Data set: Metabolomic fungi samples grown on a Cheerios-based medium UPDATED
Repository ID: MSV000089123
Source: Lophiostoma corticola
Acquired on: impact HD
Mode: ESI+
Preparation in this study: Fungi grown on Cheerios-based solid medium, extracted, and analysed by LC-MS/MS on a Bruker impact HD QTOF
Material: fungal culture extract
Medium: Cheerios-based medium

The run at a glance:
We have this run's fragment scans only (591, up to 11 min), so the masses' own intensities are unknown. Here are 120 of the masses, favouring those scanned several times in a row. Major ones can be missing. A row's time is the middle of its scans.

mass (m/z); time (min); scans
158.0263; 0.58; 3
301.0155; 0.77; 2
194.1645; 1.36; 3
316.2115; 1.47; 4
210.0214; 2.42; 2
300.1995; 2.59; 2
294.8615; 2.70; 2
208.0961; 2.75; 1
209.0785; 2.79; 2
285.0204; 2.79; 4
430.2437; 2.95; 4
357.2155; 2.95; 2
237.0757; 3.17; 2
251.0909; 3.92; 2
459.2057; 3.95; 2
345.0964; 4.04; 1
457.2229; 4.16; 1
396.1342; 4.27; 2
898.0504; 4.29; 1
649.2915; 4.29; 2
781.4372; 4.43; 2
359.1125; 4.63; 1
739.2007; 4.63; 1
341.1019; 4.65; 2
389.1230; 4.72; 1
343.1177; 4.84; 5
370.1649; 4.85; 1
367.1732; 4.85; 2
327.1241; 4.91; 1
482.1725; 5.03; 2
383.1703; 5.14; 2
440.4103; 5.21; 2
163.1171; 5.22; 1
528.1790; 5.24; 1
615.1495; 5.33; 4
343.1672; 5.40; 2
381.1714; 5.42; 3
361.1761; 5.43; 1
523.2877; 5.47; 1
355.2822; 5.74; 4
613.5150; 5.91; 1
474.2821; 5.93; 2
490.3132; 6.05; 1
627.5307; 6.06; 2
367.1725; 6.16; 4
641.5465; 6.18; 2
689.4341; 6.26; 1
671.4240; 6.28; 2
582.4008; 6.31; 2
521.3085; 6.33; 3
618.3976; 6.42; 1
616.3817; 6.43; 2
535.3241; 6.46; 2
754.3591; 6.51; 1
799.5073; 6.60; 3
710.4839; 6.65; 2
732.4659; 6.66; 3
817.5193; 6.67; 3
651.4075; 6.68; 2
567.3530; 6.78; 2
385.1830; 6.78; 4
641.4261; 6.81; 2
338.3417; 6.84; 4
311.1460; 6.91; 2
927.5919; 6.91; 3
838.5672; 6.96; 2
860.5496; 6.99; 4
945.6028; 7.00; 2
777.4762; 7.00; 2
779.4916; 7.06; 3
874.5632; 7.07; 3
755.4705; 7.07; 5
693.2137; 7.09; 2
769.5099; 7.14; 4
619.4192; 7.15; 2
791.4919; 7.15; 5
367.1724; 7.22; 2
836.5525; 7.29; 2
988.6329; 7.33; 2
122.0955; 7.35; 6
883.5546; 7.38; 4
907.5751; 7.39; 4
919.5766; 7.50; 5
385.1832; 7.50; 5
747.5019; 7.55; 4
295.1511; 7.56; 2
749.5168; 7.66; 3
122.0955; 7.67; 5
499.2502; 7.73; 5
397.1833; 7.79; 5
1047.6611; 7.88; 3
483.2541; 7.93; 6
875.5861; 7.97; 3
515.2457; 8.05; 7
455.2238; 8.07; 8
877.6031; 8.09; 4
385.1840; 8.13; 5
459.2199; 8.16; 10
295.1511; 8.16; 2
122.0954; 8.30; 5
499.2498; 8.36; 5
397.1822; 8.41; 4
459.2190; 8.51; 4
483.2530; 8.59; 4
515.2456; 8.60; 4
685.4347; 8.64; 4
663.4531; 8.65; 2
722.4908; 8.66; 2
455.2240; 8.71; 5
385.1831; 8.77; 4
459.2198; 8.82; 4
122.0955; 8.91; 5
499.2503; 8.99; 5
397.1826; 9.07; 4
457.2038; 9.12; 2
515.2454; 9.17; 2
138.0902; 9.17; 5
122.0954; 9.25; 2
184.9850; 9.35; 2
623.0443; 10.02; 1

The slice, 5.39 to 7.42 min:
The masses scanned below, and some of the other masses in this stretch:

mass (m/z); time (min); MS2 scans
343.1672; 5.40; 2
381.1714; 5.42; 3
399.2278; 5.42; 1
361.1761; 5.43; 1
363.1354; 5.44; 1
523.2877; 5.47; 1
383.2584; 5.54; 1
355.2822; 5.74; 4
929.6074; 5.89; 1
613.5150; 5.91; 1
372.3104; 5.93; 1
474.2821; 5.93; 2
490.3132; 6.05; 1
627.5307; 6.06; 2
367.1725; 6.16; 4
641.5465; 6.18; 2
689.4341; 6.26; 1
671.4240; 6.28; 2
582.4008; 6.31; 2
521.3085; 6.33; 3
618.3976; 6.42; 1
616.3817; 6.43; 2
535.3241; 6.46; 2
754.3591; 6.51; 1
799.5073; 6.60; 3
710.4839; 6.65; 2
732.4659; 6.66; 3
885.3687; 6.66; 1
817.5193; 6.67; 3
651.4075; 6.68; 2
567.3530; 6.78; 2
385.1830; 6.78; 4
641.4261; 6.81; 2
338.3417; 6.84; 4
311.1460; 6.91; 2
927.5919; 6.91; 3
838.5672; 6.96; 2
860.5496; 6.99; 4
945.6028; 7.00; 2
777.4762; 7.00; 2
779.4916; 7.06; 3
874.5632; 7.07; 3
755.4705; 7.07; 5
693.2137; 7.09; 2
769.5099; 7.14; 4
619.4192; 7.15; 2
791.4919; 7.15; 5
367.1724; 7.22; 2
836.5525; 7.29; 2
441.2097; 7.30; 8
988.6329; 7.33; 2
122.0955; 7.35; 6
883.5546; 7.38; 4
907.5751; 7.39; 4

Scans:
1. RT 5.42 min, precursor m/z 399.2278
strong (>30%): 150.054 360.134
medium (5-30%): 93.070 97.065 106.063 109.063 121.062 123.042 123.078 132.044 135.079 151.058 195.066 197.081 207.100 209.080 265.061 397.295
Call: Ion formula C23H31N2O4+; adduct and structure open. A better scan would help confirm this.

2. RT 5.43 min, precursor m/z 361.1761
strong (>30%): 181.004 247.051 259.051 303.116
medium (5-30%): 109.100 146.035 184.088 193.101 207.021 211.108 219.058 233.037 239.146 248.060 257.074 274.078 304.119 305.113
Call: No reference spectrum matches. No confident formula. Fragments with one fitting formula: 109.100 C8H13+.

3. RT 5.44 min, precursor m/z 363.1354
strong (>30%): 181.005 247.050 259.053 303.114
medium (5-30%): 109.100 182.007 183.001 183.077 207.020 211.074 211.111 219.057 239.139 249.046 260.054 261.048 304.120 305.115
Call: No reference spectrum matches. No confident formula. Mass differences fit C2H4O2 to 303.114. Fragments with one fitting formula: 109.100 C8H13+.

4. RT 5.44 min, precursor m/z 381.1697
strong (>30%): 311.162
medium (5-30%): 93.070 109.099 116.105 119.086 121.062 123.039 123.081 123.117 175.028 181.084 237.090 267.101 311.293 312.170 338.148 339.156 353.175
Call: Tentative composition C23H25O5+.
Assigned peaks:
93.070 C7H9+
119.086 C9H11+
123.081 C8H11O+
123.117 C9H15+
181.084 C10H13O3+
237.090 C16H13O2+
267.101 C17H15O3+
311.162 C20H23O3+ (C3H2O2 lost)
312.170 C20H24O3+•
339.156 C21H23O4+ (C2H2O lost)
353.175 C22H25O4+ (CO lost)
Candidates for C23H24O5 [M+H]+, with the chance of each:
rotiorin, CCC(C)C=C(C)C=CC1=CC2=CC3=C(C(C)=O)C(=O)OC3(C)C(=O)C2=CO1, p=0.21
none of these, p=0.79

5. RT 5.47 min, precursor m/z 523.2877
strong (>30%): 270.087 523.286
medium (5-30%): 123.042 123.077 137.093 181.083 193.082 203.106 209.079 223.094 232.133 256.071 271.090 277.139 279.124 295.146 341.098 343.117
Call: Tentative composition C26H44NaO9+. Another ion of the same compound would help confirm this.
Assigned peaks:
123.077 C6H12NaO+
137.093 C7H14NaO+
181.083 C8H14NaO3+
193.082 C9H14NaO3+
203.106 C13H15O2+
209.079 C11H13O4+
223.094 C12H15O4+
256.071 C15H12O4+•
270.087 C16H14O4+•
277.139 C14H22NaO4+
523.286 C26H44NaO9+ (precursor)

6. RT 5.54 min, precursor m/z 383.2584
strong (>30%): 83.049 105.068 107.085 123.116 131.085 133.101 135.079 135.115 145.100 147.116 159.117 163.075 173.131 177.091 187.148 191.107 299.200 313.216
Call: Tentative composition C25H35O3+. A better scan would help confirm this.
Assigned peaks:
83.049 C5H7O+
107.085 C8H11+
123.116 C9H15+
131.085 C10H11+
133.101 C10H13+
135.079 C9H11O+
145.100 C11H13+
147.116 C11H15+
159.117 C12H15+
163.075 C10H11O2+
173.131 C13H17+
177.091 C11H13O2+
187.148 C14H19+
191.107 C12H15O2+
299.200 C20H27O2+ (C5H8O lost)
313.216 C21H29O2+ (C4H6O lost)

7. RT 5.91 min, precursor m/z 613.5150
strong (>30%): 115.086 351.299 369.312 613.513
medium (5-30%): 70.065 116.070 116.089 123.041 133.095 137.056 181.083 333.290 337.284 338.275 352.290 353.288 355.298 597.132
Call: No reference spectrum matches. No confident formula. Fragments with one fitting formula: 116.070 C5H10NO2+, 115.086 C5H11N2O+, 70.065 C4H8N+.

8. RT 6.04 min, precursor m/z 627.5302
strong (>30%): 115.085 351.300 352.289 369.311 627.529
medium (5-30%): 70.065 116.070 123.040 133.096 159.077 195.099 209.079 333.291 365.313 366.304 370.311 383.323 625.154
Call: C36H71N2O6+; most likely C36H70N2O6 as [M+H]+. No structure assigned. Likely class: Carboxylic acids and derivatives.
Assigned peaks:
70.065 C4H8N+
115.085 C5H11N2O+
116.070 C5H10NO2+
133.096 C5H13N2O2+
209.079 C11H13O4+
351.300 C21H39N2O2+
365.313 C22H41N2O2+
369.311 C21H41N2O3+
627.529 C36H71N2O6+ (precursor)

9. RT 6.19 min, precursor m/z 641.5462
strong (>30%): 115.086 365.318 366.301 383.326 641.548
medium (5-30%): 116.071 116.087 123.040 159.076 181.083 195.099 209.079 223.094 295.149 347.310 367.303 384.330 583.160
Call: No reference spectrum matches. No confident formula. Fragments with one fitting formula: 159.076 C6H11N2O3+, 116.071 C5H10NO2+, 115.086 C5H11N2O+.

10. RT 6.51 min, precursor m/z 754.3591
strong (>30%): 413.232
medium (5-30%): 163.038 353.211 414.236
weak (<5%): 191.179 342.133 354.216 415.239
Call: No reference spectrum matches. Tentative formulas, best first: C44H52NO10+, score 0.38.

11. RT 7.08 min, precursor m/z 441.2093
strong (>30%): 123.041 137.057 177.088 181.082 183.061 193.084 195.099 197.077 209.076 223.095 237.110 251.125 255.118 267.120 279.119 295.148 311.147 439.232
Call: C20H34NaO9+; most likely C20H34O9 as [M+Na]+. No structure assigned. A better scan would help confirm this.
Assigned peaks:
137.057 C6H10NaO2+
177.088 C9H14NaO2+
181.082 C8H14NaO3+
183.061 C7H12NaO4+
193.084 C9H14NaO3+
197.077 C8H14NaO4+
223.095 C12H15O4+
237.110 C13H17O4+
251.125 C12H20NaO4+
267.120 C12H20NaO5+
279.119 C13H20NaO5+
311.147 C16H23O6+

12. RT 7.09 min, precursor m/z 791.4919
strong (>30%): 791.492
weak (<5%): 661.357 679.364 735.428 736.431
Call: Tentative composition C42H72NaO12+. A better scan would help confirm this.
Assigned peaks:
679.364 C34H56NaO12+
735.428 C38H64NaO12+ (C4H8 lost)
791.492 C42H72NaO12+ (precursor)

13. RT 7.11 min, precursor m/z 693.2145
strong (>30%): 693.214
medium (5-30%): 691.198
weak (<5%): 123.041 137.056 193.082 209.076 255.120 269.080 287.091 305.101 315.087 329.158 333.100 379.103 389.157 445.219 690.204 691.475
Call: Tentative composition C34H38NaO14+.

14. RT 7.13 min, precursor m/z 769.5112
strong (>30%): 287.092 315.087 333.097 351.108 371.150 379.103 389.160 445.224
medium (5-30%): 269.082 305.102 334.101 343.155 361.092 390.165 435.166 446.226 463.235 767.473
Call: Tentative composition C42H73O12+. Another ion of the same compound would help confirm this.

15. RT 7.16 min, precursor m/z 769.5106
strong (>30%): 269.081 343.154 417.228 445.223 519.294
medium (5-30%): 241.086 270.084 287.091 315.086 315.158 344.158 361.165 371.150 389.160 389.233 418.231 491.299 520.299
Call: Tentative composition C42H73O12+. Another ion of the same compound would help confirm this.

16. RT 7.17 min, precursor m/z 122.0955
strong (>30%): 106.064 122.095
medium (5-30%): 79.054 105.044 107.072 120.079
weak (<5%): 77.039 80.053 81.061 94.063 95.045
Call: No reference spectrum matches. No confident formula. Fragments with one fitting formula: 106.064 C7H8N+, 79.054 C6H7+.

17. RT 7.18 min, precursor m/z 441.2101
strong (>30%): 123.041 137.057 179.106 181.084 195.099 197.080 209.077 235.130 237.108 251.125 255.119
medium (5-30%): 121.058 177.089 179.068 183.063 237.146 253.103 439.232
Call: C20H34NaO9+; most likely C20H34O9 as [M+Na]+. No structure assigned. A better scan would help confirm this.
Assigned peaks:
137.057 C6H10NaO2+
179.068 C8H12NaO3+
179.106 C11H15O2+
183.063 C7H12NaO4+
197.080 C10H13O4+
209.077 C9H14NaO4+
235.130 C12H20NaO3+
237.108 C11H18NaO4+
237.146 C12H22NaO3+
251.125 C12H20NaO4+
253.103 C11H18NaO5+
255.119 C11H20NaO5+

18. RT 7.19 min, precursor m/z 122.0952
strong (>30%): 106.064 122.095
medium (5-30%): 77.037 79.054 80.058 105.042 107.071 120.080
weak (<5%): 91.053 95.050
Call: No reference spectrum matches. No confident formula. Mass differences fit C2H7N to 77.037. Fragments with one fitting formula: 120.080 C8H10N+, 91.053 C7H7+, 79.054 C6H7+.

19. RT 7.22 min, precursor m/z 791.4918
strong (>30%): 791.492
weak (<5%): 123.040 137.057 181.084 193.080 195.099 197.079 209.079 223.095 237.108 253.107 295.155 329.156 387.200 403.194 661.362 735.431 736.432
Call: Tentative composition C42H72NaO12+. A better scan would help confirm this.
Assigned peaks:
137.057 C6H10NaO2+
195.099 C9H16NaO3+
223.095 C12H15O4+
237.108 C11H18NaO4+
329.156 C14H26NaO7+
387.200 C19H31O8+
403.194 C19H31O9+
791.492 C42H72NaO12+ (precursor)

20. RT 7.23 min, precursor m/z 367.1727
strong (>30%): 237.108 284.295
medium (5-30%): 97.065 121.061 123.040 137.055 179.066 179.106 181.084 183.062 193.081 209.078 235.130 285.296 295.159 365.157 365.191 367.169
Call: Tentative composition C17H28NaO7+. This spectrum alone may not be enough to confirm it.

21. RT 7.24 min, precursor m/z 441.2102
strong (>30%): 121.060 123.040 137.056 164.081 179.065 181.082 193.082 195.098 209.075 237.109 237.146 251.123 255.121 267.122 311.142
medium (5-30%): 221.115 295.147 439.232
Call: C20H34NaO9+; most likely C20H34O9 as [M+Na]+. No structure assigned. A better scan would help confirm this.
Assigned peaks:
137.056 C6H10NaO2+
181.082 C8H14NaO3+
195.098 C9H16NaO3+
221.115 C11H18NaO3+
237.109 C11H18NaO4+
237.146 C12H22NaO3+
255.121 C13H19O5+
267.122 C14H19O5+

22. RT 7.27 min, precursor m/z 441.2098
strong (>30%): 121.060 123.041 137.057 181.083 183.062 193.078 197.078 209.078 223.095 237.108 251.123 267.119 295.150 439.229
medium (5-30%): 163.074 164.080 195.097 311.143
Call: C20H34NaO9+; most likely C20H34O9 as [M+Na]+. No structure assigned. A better scan would help confirm this.
Assigned peaks:
137.057 C6H10NaO2+
163.074 C10H11O2+
181.083 C8H14NaO3+
183.062 C7H12NaO4+
197.078 C8H14NaO4+
209.078 C9H14NaO4+
223.095 C12H15O4+
237.108 C11H18NaO4+
267.119 C12H20NaO5+
295.150 C14H24NaO5+

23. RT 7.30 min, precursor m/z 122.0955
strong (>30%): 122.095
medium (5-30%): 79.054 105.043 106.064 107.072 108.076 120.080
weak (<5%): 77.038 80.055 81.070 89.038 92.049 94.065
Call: C8H12N+; most likely C8H11N as [M+H]+. No structure assigned.
Assigned peaks:
77.038 C6H5+ (C2H7N lost)
79.054 C6H7+ (C2H5N lost)
81.070 C6H9+ (C2H3N lost)
92.049 C6H6N+ (C2H6 lost)
94.065 C6H8N+ (C2H4 lost)
106.064 C7H8N+ (CH4 lost)
107.072 C7H9N+•
122.095 C8H12N+ (precursor)
Candidates for C8H11N [M+H]+, with the chance of each:
2,4,6-Trimethylpyridine, Cc1cc(C)nc(C)c1, p=0.21
3,5-Xylidine, Cc1cc(C)cc(N)c1, p=0.04
2,3-Xylidine, Cc1cccc(N)c1C, p=0.03
2,4-Dimethylaniline, Cc1ccc(N)c(C)c1, p=0.03
none of these, p=0.69

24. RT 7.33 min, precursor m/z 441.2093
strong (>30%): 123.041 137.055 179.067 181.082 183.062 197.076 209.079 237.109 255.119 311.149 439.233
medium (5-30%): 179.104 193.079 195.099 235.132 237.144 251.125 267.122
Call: C20H34NaO9+; most likely C20H34O9 as [M+Na]+. No structure assigned. A better scan would help confirm this.
Assigned peaks:
179.067 C8H12NaO3+
179.104 C9H16NaO2+
181.082 C8H14NaO3+
183.062 C7H12NaO4+
195.099 C9H16NaO3+
235.132 C14H19O3+
237.109 C11H18NaO4+
237.144 C12H22NaO3+
251.125 C12H20NaO4+
255.119 C11H20NaO5+
267.122 C14H19O5+
311.149 C16H23O6+

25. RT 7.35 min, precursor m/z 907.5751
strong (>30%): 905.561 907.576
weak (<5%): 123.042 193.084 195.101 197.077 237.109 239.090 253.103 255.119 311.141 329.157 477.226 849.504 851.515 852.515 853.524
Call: Tentative composition C48H84NaO14+. A better scan would help confirm this.

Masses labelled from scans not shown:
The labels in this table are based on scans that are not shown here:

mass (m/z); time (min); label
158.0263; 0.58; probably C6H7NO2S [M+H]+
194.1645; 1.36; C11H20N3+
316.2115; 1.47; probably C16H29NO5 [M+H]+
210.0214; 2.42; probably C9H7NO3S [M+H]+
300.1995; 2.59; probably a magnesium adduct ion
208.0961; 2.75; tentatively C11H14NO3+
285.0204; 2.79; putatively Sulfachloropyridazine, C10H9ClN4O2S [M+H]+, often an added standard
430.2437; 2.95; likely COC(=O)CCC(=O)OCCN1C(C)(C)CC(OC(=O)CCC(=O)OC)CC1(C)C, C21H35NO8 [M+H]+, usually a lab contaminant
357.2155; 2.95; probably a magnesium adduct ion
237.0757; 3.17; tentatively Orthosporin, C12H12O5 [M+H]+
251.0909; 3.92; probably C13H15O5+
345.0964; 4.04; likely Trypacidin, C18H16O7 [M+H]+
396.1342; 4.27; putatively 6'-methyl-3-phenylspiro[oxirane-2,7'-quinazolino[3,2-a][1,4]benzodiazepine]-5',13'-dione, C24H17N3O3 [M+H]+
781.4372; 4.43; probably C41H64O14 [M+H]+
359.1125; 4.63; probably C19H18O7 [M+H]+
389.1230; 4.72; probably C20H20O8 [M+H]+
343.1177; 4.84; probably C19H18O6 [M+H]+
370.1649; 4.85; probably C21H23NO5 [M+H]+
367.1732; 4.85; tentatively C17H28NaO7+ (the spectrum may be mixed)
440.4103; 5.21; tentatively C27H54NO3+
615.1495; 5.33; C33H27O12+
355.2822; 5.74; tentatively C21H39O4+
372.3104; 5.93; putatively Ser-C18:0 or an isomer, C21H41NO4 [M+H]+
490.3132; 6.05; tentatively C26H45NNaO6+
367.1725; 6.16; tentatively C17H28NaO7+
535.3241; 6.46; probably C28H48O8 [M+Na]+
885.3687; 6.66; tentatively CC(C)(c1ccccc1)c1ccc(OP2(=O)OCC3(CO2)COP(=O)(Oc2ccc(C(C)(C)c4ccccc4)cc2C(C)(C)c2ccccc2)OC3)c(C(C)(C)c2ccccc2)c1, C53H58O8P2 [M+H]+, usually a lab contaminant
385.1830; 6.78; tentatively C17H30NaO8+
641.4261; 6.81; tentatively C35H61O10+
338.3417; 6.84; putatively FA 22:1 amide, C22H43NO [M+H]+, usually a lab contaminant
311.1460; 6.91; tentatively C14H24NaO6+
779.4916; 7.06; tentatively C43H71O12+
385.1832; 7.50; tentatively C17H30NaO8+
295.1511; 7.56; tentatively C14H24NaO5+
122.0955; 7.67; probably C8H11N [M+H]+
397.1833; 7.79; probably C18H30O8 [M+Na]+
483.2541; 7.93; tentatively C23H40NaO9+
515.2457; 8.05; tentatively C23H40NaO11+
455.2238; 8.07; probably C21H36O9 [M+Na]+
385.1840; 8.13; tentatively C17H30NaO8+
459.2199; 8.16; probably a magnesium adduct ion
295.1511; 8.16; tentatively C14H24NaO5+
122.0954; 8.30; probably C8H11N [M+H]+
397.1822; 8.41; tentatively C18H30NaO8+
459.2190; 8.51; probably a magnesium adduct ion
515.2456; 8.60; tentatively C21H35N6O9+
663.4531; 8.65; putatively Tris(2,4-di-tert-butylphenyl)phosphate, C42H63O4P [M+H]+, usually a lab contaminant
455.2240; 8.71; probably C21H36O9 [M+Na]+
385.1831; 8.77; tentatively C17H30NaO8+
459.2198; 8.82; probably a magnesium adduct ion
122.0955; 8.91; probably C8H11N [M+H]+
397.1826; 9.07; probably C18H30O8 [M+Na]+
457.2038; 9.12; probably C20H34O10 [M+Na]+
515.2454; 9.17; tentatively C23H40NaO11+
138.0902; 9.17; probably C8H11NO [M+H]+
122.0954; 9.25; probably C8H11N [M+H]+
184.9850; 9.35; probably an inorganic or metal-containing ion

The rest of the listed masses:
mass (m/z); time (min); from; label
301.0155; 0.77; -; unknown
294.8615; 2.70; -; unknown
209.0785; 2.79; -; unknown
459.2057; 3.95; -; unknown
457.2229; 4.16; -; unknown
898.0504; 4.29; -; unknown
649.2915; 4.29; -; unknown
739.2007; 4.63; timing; probably [2M+Na]+ of the molecule that gives 359.1125 (C19H18O7)
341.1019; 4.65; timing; probably [M+H-H2O]+ of the molecule that gives 359.1125 (C19H18O7)
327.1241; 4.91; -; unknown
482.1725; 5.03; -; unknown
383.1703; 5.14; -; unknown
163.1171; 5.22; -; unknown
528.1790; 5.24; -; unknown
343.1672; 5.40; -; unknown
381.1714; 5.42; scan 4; tentatively C23H25O5+
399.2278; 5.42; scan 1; probably C23H31N2O4+
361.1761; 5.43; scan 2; unknown
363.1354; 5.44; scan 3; unknown
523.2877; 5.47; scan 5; tentatively C26H44NaO9+
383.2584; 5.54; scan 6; tentatively C25H35O3+
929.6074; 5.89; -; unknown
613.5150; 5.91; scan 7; unknown
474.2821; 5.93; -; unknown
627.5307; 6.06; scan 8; probably C36H70N2O6 [M+H]+
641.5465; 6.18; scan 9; unknown
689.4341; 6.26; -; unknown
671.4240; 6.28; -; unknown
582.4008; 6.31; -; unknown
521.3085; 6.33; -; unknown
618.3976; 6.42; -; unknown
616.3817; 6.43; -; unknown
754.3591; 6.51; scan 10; unknown
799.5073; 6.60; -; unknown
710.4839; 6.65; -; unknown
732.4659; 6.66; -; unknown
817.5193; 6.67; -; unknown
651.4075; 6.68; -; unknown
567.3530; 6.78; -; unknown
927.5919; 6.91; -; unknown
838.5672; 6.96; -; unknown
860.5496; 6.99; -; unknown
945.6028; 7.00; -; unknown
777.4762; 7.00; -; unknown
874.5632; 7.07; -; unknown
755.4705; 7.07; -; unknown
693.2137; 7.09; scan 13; tentatively C34H38NaO14+
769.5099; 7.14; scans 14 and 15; tentatively C42H73O12+
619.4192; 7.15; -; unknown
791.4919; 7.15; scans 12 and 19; tentatively C42H72NaO12+
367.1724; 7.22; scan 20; tentatively C17H28NaO7+
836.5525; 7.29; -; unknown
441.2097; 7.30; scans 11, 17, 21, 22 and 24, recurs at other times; probably C20H34O9 [M+Na]+ (perhaps background, or a peak's tail)
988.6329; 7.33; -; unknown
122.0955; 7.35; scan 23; probably C8H11N [M+H]+
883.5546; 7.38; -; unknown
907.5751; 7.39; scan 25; tentatively C48H84NaO14+
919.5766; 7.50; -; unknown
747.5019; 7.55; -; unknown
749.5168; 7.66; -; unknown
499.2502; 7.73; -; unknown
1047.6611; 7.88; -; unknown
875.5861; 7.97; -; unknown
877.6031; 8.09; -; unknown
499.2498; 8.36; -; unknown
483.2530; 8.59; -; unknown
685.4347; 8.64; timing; probably [M+Na]+ of the molecule that gives 663.4531 (putatively Tris(2,4-di-tert-butylphenyl)phosphate), usually a lab contaminant
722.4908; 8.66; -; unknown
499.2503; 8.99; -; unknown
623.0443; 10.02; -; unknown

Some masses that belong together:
- At 4.63 min, 3 masses probably come from one molecule, C19H18O7: 359.1125 [M+H]+, 341.1019 [M+H-H2O]+ and 739.2007 [2M+Na]+.
- At 8.65 min, 2 masses probably come from one molecule, putatively Tris(2,4-di-tert-butylphenyl)phosphate (C42H63O4P), usually a lab contaminant: 663.4531 [M+H]+ and 685.4347 [M+Na]+.